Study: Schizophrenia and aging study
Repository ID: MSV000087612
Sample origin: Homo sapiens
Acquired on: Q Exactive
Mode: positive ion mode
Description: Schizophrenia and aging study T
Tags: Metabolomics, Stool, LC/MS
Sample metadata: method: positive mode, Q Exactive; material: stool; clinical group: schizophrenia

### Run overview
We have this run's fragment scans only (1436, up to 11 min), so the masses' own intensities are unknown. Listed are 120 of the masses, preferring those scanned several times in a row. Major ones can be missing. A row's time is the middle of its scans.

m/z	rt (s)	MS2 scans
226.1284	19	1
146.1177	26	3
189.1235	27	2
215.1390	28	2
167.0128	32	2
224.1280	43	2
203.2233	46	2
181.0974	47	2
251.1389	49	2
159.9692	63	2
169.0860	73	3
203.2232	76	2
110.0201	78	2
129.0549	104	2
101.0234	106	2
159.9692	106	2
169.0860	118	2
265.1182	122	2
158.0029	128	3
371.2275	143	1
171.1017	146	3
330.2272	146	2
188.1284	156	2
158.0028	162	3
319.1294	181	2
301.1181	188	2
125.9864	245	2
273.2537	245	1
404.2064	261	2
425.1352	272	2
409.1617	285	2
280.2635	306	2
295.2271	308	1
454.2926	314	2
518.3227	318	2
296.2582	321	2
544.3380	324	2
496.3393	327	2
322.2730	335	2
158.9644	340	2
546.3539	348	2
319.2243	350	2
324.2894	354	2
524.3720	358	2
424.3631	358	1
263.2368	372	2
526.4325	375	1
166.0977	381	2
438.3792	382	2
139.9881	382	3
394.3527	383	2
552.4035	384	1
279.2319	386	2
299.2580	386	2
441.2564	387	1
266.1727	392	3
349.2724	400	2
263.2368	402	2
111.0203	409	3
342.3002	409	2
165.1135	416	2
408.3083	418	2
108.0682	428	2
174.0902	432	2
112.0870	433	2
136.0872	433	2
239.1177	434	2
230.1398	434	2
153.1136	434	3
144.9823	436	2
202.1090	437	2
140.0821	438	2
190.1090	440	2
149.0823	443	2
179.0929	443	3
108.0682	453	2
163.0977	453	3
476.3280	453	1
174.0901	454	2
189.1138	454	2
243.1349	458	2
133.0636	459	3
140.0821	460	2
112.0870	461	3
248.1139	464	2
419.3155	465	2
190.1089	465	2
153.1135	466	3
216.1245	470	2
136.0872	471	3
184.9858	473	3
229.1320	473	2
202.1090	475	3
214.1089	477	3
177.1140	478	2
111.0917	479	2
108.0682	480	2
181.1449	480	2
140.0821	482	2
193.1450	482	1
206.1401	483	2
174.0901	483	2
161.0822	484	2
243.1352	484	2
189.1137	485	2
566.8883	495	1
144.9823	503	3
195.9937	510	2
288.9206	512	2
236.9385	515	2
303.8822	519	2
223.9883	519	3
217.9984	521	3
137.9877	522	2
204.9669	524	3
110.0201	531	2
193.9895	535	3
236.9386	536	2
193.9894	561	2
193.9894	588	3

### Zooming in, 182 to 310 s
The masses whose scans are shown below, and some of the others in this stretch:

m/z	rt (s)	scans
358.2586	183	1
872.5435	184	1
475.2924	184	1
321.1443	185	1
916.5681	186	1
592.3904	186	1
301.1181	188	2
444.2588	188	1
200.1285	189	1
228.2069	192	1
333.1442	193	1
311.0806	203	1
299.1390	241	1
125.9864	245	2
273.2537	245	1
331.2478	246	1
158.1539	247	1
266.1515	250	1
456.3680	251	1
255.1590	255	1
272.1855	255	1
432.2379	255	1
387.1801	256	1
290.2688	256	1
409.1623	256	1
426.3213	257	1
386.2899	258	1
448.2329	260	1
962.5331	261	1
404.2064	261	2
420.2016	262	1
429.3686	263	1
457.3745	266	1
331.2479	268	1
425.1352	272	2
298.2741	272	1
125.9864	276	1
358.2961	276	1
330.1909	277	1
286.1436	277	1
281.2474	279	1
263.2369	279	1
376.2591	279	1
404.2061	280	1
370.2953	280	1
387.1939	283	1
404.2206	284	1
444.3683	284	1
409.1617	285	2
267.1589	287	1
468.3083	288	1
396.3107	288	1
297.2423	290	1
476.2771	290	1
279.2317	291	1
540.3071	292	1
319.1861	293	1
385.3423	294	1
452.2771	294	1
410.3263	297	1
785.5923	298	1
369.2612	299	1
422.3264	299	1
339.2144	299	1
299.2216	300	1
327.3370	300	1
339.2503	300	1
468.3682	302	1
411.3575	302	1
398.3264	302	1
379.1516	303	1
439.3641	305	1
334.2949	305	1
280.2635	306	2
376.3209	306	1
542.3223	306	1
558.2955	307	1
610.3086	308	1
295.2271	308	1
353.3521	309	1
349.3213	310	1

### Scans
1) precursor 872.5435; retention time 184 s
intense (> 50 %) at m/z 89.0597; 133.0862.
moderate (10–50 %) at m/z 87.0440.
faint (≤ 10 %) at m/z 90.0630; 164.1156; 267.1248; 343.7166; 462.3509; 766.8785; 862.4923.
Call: Tentatively OCCOCCOCCOCCOCCOCCOCCOCCOCCOCCOCCOCCOCCOCCOCCOCCOCCOCCOCCO (C38H78O20, [M+NH4]+).
Structure candidates for C38H78O20 [M+NH4]+, most likely first: OCCOCCOCCOCCOCCOCCOCCOCCOCCOCCOCCOCCOCCOCCOCCOCCOCCOCCOCCO (70%); none of these (30%)
Fragment ions: 87.0440 = C4H7O2+; 89.0597 = C4H9O2+; 133.0862 = C6H13O3+

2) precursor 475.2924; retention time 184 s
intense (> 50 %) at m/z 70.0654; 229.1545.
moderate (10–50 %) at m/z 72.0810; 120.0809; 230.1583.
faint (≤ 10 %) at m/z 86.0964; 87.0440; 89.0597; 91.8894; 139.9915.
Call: Likely formula C25H38N4O5 ([M+H]+, ion C25H39N4O5+).
Structure candidates for C25H38N4O5 [M+H]+, most likely first: CCC(C)C(NC(=O)C1CCCN1C(=O)C(Cc1ccccc1)NC(=O)C(N)C(C)C)C(=O)O (in silico) (8%); CC(C)CC(NC(=O)C1CCCN1C(=O)C(Cc1ccccc1)NC(=O)C(N)C(C)C)C(=O)O (in silico) (7%); none of these (85%)
Fragment ions: 70.0654 = C4H8N+; 72.0810 = C4H10N+; 86.0964 = C5H12N+; 87.0440 = C4H7O2+; 120.0809 = C8H10N+; 229.1545 = C11H21N2O3+

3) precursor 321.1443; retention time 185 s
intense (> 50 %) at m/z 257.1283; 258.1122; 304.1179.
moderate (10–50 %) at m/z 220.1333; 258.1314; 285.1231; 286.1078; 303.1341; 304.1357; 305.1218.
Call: Composition C16H21N2O5+; not identified further.
Fragment ions: 220.1333 = C13H18NO2+; 257.1283 = C15H17N2O2+; 258.1122 = C15H16NO3+; 285.1231 = C16H17N2O3+; 286.1078 = C16H16NO4+; 303.1341 = C16H19N2O4+; 304.1179 = C16H18NO5+

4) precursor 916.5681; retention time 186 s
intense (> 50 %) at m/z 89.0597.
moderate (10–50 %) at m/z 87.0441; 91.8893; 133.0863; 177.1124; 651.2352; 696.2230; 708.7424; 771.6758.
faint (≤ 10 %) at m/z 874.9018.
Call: By mass alone: 133.0863 C6H13O3+, 89.0597 C4H9O2+, 87.0441 C4H7O2+. Often a marker: 133.0863 (polyethylene glycol unit), 89.0597 (polyethylene glycol unit); isomers are possible. No confident formula. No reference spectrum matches.

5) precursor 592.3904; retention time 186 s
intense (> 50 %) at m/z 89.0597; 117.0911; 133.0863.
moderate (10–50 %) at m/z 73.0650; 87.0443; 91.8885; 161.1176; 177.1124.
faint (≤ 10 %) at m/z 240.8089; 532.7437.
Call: Tentatively CCOCCOCCOCCOCCOCCOCCOCCOCCOCCOCCOCCOCCO (C26H54O13, [M+NH4]+). Likely class: Organooxygen compounds.
Structure candidates for C26H54O13 [M+NH4]+, most likely first: CCOCCOCCOCCOCCOCCOCCOCCOCCOCCOCCOCCOCCO (60%); none of these (40%)
Fragment ions: 73.0650 = C4H9O+; 87.0443 = C4H7O2+; 89.0597 = C4H9O2+; 117.0911 = C6H13O2+; 133.0863 = C6H13O3+; 161.1176 = C8H17O3+; 177.1124 = C8H17O4+

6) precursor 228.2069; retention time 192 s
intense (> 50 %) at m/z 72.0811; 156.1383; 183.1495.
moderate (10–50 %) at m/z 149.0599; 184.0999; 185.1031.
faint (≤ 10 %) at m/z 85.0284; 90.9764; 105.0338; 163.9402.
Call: Composition C12H26N3O+; not identified further.
Fragment ions: 72.0811 = C4H10N+; 105.0338 = C7H5O+; 156.1383 = C9H18NO+; 183.1495 = C10H19N2O+

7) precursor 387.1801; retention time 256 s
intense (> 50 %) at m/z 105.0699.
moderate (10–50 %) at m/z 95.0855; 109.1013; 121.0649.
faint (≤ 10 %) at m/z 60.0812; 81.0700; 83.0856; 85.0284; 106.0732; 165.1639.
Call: Tentatively Cc1ccc(C2OC3COC(c4ccc(C)cc4)OC3C(C(O)CO)O2)cc1 (C22H26O6, [M+H]+).
Structure candidates for C22H26O6 [M+H]+, most likely first: Cc1ccc(C2OC3COC(c4ccc(C)cc4)OC3C(C(O)CO)O2)cc1 (61%); Cc1ccccc1C1OC2COC(c3ccccc3C)OC2C(C(O)CO)O1 (3%); none of these (36%)
Fragment ions: 81.0700 = C6H9+; 83.0856 = C6H11+; 85.0284 = C4H5O2+; 95.0855 = C7H11+; 105.0699 = C8H9+; 109.1013 = C8H13+; 121.0649 = C8H9O+; 165.1639 = C12H21+

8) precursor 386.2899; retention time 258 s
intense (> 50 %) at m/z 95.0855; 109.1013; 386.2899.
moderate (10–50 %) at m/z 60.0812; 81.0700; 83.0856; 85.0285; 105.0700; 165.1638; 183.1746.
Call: A weak lead: CAR 14:1;O, C21H39NO5, [M+H]+.
Fragment ions: 60.0812 = C3H10N+; 81.0700 = C6H9+; 83.0856 = C6H11+; 85.0285 = C4H5O2+; 95.0855 = C7H11+; 105.0700 = C8H9+; 109.1013 = C8H13+; 165.1638 = C12H21+; 183.1746 = C12H23O+; 386.2899 = C21H40NO5+ (precursor)

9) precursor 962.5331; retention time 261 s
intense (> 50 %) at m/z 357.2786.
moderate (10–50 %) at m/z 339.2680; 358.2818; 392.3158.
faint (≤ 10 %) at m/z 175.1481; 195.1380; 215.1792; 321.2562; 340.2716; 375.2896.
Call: Likely CC(CCC(=O)O)C1CCC2C3CCC4CC(OS(=O)(=O)O)CCC4(C)C3CC(O)C12C or a close isomer (C24H40O7S, [2M+NH4]+). Likely class: Steroids and steroid derivatives. Another ion of the same compound would help confirm this.
Fragment ions: 175.1481 = C13H19+; 195.1380 = C12H19O2+; 339.2680 = C24H35O+; 357.2786 = C24H37O2+; 392.3158 = C24H42NO3+

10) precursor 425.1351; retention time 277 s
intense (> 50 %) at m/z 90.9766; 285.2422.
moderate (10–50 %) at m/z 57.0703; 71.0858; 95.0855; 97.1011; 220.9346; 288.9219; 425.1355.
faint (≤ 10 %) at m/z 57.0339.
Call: Tentative composition C22H26KO6+. Another ion of the same compound would help confirm this. Much of the strong signal is not assigned to this ion.

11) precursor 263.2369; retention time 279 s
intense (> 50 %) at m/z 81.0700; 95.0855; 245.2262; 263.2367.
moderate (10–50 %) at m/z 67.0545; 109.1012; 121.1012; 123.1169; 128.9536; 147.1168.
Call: Composition C18H31O+; not identified further.
Fragment ions: 67.0545 = C5H7+; 81.0700 = C6H9+; 95.0855 = C7H11+; 109.1012 = C8H13+; 121.1012 = C9H13+; 123.1169 = C9H15+; 147.1168 = C11H15+; 245.2262 = C18H29+; 263.2367 = C18H31O+ (precursor)

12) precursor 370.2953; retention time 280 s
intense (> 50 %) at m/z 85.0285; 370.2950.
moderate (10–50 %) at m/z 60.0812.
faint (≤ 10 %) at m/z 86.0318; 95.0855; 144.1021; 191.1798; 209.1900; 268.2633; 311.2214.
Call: acylcarnitine; CAR 14:1; C21H39NO4; [M+H]+.
Fragment ions: 60.0812 = C3H10N+; 85.0285 = C4H5O2+; 311.2214 = C18H31O4+; 370.2950 = C21H40NO4+ (precursor)

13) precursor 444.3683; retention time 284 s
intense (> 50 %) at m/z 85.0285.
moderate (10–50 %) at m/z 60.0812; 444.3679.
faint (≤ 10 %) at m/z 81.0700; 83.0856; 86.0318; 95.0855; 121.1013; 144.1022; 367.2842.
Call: Level 3: CAR 18:0;O | C25H49NO5 | [M+H]+. Only the carbons, unsaturation and extra oxygens of the chain are known.
Fragment ions: 60.0812 = C3H10N+; 85.0285 = C4H5O2+; 444.3679 = C25H50NO5+ (precursor)

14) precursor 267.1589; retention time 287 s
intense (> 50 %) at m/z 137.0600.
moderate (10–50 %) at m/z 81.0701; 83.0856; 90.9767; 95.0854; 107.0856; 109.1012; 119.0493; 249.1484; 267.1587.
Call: Composition C15H23O4+; not identified further.
Fragment ions: 81.0701 = C6H9+; 83.0856 = C6H11+; 95.0854 = C7H11+; 107.0856 = C8H11+; 109.1012 = C8H13+; 119.0493 = C8H7O+; 137.0600 = C8H9O2+; 249.1484 = C15H21O3+; 267.1587 = C15H23O4+ (precursor)

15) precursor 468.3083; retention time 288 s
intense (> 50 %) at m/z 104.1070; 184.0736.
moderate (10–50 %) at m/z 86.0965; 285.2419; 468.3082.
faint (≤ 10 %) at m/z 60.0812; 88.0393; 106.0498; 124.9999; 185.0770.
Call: Fragments are those of a lysophosphatidylcholine. Mass fits LPC 14:0, C22H46NO7P, as [M+H]+.
Fragment ions: 60.0812 = C3H10N+; 86.0965 = C5H12N+; 88.0393 = C3H6NO2+; 104.1070 = C5H14NO+; 106.0498 = C3H8NO3+; 124.9999 = C2H6O4P+; 184.0736 = C5H15NO4P+; 285.2419 = C17H33O3+; 468.3082 = C22H47NO7P+ (precursor)

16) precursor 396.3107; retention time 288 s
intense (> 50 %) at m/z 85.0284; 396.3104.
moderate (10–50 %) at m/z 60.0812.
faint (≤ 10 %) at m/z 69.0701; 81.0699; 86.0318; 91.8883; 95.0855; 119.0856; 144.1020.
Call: Composition C23H42NO4+; not identified further.
Fragment ions: 60.0812 = C3H10N+; 69.0701 = C5H9+; 85.0284 = C4H5O2+; 95.0855 = C7H11+; 144.1020 = C7H14NO2+; 396.3104 = C23H42NO4+ (precursor)

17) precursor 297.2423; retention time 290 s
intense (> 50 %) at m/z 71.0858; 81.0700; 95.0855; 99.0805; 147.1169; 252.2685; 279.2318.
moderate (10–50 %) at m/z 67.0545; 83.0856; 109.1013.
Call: Composition C18H33O3+; not identified further.
Fragment ions: 67.0545 = C5H7+; 71.0858 = C5H11+; 81.0700 = C6H9+; 83.0856 = C6H11+; 95.0855 = C7H11+; 99.0805 = C6H11O+; 109.1013 = C8H13+; 147.1169 = C11H15+; 279.2318 = C18H31O2+

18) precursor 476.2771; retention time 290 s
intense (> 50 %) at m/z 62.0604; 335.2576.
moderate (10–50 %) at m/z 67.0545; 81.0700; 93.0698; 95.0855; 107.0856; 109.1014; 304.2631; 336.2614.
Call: Level 3: LPE 18:3 | C23H42NO7P | [M+H]+.
Fragment ions: 62.0604 = C2H8NO+; 67.0545 = C5H7+; 81.0700 = C6H9+; 93.0698 = C7H9+; 95.0855 = C7H11+; 107.0856 = C8H11+; 109.1014 = C8H13+; 304.2631 = C20H34NO+; 335.2576 = C21H35O3+

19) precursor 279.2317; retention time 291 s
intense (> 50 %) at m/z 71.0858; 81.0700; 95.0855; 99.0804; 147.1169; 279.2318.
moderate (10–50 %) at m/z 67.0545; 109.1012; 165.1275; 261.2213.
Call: Composition C18H31O2+; not identified further.
Fragment ions: 67.0545 = C5H7+; 71.0858 = C5H11+; 81.0700 = C6H9+; 95.0855 = C7H11+; 99.0804 = C6H11O+; 109.1012 = C8H13+; 147.1169 = C11H15+; 165.1275 = C11H17O+; 261.2213 = C18H29O+; 279.2318 = C18H31O2+ (precursor)

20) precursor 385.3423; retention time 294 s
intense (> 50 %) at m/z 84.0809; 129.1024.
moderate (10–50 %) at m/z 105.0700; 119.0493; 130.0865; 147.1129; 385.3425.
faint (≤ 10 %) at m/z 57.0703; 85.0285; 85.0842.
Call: [M+H]+ of C22H44N2O3. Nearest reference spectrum Lys-C16:0, CCCCCCCCCCCCCCCC(=O)NC(CCCCN)C(=O)O; the fit is partial, so an isomer is as likely. Alternative with the same formula: CCCCCCCCCCCCCCCC(=O)NCCCCC(N)C(=O)O.
Fragment ions: 57.0703 = C4H9+; 84.0809 = C5H10N+; 129.1024 = C6H13N2O+; 130.0865 = C6H12NO2+; 147.1129 = C6H15N2O2+; 385.3425 = C22H45N2O3+ (precursor)

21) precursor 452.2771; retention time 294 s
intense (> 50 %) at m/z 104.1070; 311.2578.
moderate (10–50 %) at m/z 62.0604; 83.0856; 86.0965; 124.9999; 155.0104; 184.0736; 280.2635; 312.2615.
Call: Composition C21H43NO7P+; not identified further.
Fragment ions: 62.0604 = C2H8NO+; 83.0856 = C6H11+; 86.0965 = C5H12N+; 104.1070 = C5H14NO+; 124.9999 = C2H6O4P+; 155.0104 = C3H8O5P+; 184.0736 = C5H15NO4P+; 280.2635 = C18H34NO+; 311.2578 = C19H35O3+

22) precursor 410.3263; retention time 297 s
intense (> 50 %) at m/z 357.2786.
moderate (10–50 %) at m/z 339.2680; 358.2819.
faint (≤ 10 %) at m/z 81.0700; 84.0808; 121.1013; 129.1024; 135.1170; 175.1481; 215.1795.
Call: Composition C24H44NO4+; not identified further.
Fragment ions: 81.0700 = C6H9+; 121.1013 = C9H13+; 135.1170 = C10H15+; 175.1481 = C13H19+; 215.1795 = C16H23+; 339.2680 = C24H35O+; 357.2786 = C24H37O2+

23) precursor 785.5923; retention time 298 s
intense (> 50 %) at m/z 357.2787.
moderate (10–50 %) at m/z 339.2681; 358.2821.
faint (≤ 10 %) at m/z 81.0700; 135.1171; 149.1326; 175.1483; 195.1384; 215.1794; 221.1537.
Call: Composition C48H81O8+; not identified further.
Fragment ions: 81.0700 = C6H9+; 135.1171 = C10H15+; 149.1326 = C11H17+; 175.1483 = C13H19+; 195.1384 = C12H19O2+; 215.1794 = C16H23+; 221.1537 = C14H21O2+; 339.2681 = C24H35O+; 357.2787 = C24H37O2+

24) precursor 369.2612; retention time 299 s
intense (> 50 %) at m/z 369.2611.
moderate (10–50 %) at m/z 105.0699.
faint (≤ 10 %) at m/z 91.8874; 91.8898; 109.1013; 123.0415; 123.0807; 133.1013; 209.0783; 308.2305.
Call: Likely formula C19H38O5 ([M+Na]+, ion C19H38NaO5+). Another ion of the same compound would help confirm this.
Fragment ions: 105.0699 = C8H9+; 109.1013 = C8H13+; 123.0415 = C5H8NaO2+; 123.0807 = C8H11O+; 133.1013 = C10H13+; 369.2611 = C19H38NaO5+ (precursor)

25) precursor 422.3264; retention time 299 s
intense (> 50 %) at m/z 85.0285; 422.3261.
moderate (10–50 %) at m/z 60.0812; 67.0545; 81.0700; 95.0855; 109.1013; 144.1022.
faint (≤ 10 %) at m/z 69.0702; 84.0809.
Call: Composition C25H44NO4+; not identified further.
Fragment ions: 60.0812 = C3H10N+; 67.0545 = C5H7+; 69.0702 = C5H9+; 81.0700 = C6H9+; 84.0809 = C5H10N+; 85.0285 = C4H5O2+; 95.0855 = C7H11+; 109.1013 = C8H13+; 144.1022 = C7H14NO2+; 422.3261 = C25H44NO4+ (precursor)

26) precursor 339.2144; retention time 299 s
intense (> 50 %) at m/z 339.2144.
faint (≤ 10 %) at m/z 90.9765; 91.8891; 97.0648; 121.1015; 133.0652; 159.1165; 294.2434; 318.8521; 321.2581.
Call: By mass alone: 159.1165 C12H15+, 121.1015 C9H13+, 97.0648 C6H9O+. No confident formula. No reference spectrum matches.

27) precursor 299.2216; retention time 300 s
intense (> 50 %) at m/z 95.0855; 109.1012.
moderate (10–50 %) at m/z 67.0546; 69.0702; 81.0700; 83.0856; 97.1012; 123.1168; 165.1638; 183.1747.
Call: Composition C17H31O4+; not identified further.
Fragment ions: 67.0546 = C5H7+; 69.0702 = C5H9+; 81.0700 = C6H9+; 83.0856 = C6H11+; 95.0855 = C7H11+; 97.1012 = C7H13+; 109.1012 = C8H13+; 123.1168 = C9H15+; 165.1638 = C12H21+; 183.1747 = C12H23O+

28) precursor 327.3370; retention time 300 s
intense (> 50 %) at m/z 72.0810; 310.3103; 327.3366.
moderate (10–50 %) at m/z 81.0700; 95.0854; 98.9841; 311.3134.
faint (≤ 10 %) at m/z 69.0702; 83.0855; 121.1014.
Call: [M+H]+ of C20H42N2O. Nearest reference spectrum palmitoylputrescine, CCCCCCCCCCCCCCCC(=O)NCCCCN; the fit is partial, so an isomer is as likely. Chain, branch and double-bond positions are not determined.
Fragment ions: 69.0702 = C5H9+; 72.0810 = C4H10N+; 81.0700 = C6H9+; 83.0855 = C6H11+; 95.0854 = C7H11+; 121.1014 = C9H13+; 310.3103 = C20H40NO+; 327.3366 = C20H43N2O+ (precursor)

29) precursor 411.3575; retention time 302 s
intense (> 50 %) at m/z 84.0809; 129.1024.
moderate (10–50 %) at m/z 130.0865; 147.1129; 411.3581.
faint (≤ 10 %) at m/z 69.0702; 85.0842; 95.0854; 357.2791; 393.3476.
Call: Likely formula C24H46N2O3 ([M+H]+, ion C24H47N2O3+).
Fragment ions: 84.0809 = C5H10N+; 129.1024 = C6H13N2O+; 130.0865 = C6H12NO2+; 147.1129 = C6H15N2O2+; 411.3581 = C24H47N2O3+ (precursor)

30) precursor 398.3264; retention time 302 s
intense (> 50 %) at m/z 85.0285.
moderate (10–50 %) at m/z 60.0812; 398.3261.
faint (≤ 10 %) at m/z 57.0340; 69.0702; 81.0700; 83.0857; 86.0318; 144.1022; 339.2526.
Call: Fragments are those of a acylcarnitine. Mass fits CAR 16:1, C23H43NO4, as [M+H]+.
Fragment ions: 60.0812 = C3H10N+; 85.0285 = C4H5O2+; 398.3261 = C23H44NO4+ (precursor)

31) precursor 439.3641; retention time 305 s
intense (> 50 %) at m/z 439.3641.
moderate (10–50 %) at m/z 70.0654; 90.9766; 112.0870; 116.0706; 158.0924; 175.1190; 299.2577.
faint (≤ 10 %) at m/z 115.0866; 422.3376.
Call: Likely the lipid FA 18:1 amide of arginine (C24H46N4O3, [M+H]+).
Fragment ions: 70.0654 = C4H8N+; 112.0870 = C5H10N3+; 115.0866 = C5H11N2O+; 116.0706 = C5H10NO2+; 158.0924 = C6H12N3O2+; 175.1190 = C6H15N4O2+; 299.2577 = C18H35O3+; 422.3376 = C24H44N3O3+; 439.3641 = C24H47N4O3+ (precursor)

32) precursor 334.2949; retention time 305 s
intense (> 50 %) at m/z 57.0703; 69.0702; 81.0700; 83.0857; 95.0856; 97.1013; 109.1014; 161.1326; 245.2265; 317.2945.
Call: Likely formula C18H36O4 ([M+NH4]+, ion C18H40NO4+).
Structure candidates for C18H36O4 [M+NH4]+, most likely first: 6,7-dihydroxyoctadecanoic acid, CCCCCCCCCCCC(O)C(O)CCCCC(=O)O (10%); 9,10-Dihydroxystearic acid, CCCCCCCCC(O)C(O)CCCCCCCC(=O)O (9%); 8,9-dihydroxyoctadecanoic acid, CCCCCCCCCC(O)C(O)CCCCCCC(=O)O (8%); 7,8-dihydroxy stearic acid, CCCCCCCCCCC(O)C(O)CCCCCC(=O)O (5%); 11,12-dihydroxyoctadecanoic acid, CCCCCCC(O)C(O)CCCCCCCCCC(=O)O (4%); none of these (64%)
Fragment ions: 57.0703 = C4H9+; 69.0702 = C5H9+; 81.0700 = C6H9+; 83.0857 = C6H11+; 95.0856 = C7H11+; 97.1013 = C7H13+; 109.1014 = C8H13+; 161.1326 = C12H17+; 245.2265 = C18H29+

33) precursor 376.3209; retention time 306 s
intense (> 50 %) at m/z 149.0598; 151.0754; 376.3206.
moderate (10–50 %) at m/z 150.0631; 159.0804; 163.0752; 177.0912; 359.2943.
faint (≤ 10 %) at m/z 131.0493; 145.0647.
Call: Composition C24H42NO2+; not identified further.
Fragment ions: 131.0493 = C9H7O+; 145.0647 = C10H9O+; 149.0598 = C9H9O2+; 151.0754 = C9H11O2+; 159.0804 = C11H11O+; 163.0752 = C10H11O2+; 177.0912 = C11H13O2+; 359.2943 = C24H39O2+; 376.3206 = C24H42NO2+ (precursor)

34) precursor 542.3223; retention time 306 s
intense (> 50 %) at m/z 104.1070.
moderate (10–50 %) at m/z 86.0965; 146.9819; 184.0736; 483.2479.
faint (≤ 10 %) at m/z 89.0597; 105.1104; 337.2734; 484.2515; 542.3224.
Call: Likely formula C26H50NO7P ([M+Na]+, ion C26H50NNaO7P+). Likely class: Glycerophospholipids.
Fragment ions: 86.0965 = C5H12N+; 104.1070 = C5H14NO+; 146.9819 = C2H5NaO4P+; 483.2479 = C23H41NaO7P+; 542.3224 = C26H50NNaO7P+ (precursor)

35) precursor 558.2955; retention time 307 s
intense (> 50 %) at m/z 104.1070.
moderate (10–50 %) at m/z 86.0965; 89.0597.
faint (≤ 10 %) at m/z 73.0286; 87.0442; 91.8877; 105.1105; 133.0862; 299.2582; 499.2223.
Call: Comes out with scan 34, and together they fit one molecule, C26H50NO7P, as [M+Na]+ there and [M+K]+ here. A weak lead: LPC 18:2, C26H50NO7P, [M+K]+.
Fragment ions: 73.0286 = C3H5O2+; 86.0965 = C5H12N+; 87.0442 = C4H7O2+; 104.1070 = C5H14NO+

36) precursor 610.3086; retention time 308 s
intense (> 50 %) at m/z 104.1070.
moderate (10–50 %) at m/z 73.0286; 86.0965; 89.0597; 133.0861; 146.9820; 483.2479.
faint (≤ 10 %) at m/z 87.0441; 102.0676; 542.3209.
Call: By mass alone: 133.0861 C6H13O3+, 104.1070 C5H14NO+, 89.0597 C4H9O2+, 87.0441 C4H7O2+, 86.0965 C5H12N+, 73.0286 C3H5O2+. Often a marker: 104.1070 (choline), 89.0597 (polyethylene glycol unit); isomers are possible. No confident formula. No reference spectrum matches.

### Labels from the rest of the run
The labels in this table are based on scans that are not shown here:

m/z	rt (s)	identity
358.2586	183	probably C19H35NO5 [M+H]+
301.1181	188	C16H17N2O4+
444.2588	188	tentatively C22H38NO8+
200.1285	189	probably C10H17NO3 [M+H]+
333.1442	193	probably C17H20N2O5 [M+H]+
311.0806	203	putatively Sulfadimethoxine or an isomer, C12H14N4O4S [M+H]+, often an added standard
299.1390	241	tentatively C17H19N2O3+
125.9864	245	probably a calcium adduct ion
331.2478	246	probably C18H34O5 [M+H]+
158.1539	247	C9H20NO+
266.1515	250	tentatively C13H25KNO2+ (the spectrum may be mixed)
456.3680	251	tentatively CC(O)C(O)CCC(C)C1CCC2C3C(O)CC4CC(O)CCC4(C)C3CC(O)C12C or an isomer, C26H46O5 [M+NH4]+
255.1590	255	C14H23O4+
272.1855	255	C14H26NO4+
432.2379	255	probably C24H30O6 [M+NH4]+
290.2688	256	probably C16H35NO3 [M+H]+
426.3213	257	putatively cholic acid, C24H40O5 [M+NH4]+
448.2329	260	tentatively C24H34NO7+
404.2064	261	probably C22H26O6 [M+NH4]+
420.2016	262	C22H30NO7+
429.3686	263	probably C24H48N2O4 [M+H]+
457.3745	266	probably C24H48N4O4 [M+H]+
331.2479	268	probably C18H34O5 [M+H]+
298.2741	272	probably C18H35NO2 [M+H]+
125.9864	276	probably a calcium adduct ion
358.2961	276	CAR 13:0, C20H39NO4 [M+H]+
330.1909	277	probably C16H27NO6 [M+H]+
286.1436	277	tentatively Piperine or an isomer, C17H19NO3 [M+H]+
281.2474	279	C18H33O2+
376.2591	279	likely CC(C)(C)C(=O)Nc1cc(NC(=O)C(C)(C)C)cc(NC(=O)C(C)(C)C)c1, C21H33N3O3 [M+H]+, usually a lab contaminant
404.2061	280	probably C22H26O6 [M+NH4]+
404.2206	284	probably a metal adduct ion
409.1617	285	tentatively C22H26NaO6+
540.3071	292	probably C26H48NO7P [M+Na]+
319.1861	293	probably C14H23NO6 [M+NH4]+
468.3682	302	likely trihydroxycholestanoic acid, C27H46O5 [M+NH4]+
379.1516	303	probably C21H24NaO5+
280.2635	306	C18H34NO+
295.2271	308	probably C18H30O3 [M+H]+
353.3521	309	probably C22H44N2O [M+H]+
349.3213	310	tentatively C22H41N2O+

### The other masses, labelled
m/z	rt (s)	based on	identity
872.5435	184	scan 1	tentatively OCCOCCOCCOCCOCCOCCOCCOCCOCCOCCOCCOCCOCCOCCOCCOCCOCCOCCOCCO, C38H78O20 [M+NH4]+, usually a lab contaminant
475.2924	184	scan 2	probably C25H38N4O5 [M+H]+
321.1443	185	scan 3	C16H21N2O5+
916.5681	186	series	likely a PEG-type polymer or detergent, one of a series with steps of C2H4O
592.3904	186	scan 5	tentatively CCOCCOCCOCCOCCOCCOCCOCCOCCOCCOCCOCCOCCO, C26H54O13 [M+NH4]+, usually a lab contaminant
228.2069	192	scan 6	C12H26N3O+
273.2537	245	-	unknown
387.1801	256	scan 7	tentatively Cc1ccc(C2OC3COC(c4ccc(C)cc4)OC3C(C(O)CO)O2)cc1, C22H26O6 [M+H]+
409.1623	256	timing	probably [M+Na]+ of the molecule that gives 387.1801 (C22H26O6)
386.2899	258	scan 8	tentatively CAR 14:1;O, C21H39NO5 [M+H]+
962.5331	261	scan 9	likely CC(CCC(=O)O)C1CCC2C3CCC4CC(OS(=O)(=O)O)CCC4(C)C3CC(O)C12C or an isomer, C24H40O7S [2M+NH4]+
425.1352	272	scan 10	tentatively C22H26KO6+ (the spectrum may be mixed)
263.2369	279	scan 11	C18H31O+
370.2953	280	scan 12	CAR 14:1, C21H39NO4 [M+H]+
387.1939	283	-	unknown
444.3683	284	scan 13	CAR 18:0;O, C25H49NO5 [M+H]+
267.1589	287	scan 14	C15H23O4+
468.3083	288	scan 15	LPC 14:0, C22H46NO7P [M+H]+
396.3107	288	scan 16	C23H42NO4+
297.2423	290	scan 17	C18H33O3+
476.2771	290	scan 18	LPE 18:3, C23H42NO7P [M+H]+
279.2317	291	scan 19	C18H31O2+
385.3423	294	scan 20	tentatively Lys-C16:0 or an isomer, C22H44N2O3 [M+H]+
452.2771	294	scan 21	C21H43NO7P+
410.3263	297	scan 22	C24H44NO4+
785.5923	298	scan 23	C48H81O8+
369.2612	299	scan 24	probably C19H38O5 [M+Na]+
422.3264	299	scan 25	C25H44NO4+
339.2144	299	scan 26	unknown
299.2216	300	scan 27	C17H31O4+
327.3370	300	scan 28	tentatively palmitoylputrescine or an isomer, C20H42N2O [M+H]+
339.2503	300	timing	probably [M+Na]+ of the molecule that gives 334.2949 (C18H36O4)
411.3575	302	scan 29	probably C24H46N2O3 [M+H]+
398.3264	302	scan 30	CAR 16:1, C23H43NO4 [M+H]+
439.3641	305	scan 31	likely FA 18:1 amide of arginine, C24H46N4O3 [M+H]+
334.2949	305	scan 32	probably C18H36O4 [M+NH4]+
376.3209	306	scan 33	C24H42NO2+
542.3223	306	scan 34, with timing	probably [M+Na]+ of the molecule that gives 558.2955 (tentatively LPC 18:2)
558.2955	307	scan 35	tentatively LPC 18:2, C26H50NO7P [M+K]+
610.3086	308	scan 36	unknown

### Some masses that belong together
- At 256 s, 2 masses probably come from one molecule, tentatively Cc1ccc(C2OC3COC(c4ccc(C)cc4)OC3C(C(O)CO)O2)cc1 (C22H26O6): 387.1801 [M+H]+ and 409.1623 [M+Na]+.
- At 305 s, 2 masses probably come from one molecule, C18H36O4: 334.2949 [M+NH4]+ and 339.2503 [M+Na]+.
- At 307 s, 2 masses probably come from one molecule, tentatively LPC 18:2 (C26H50NO7P): 558.2955 [M+K]+ and 542.3223 [M+Na]+.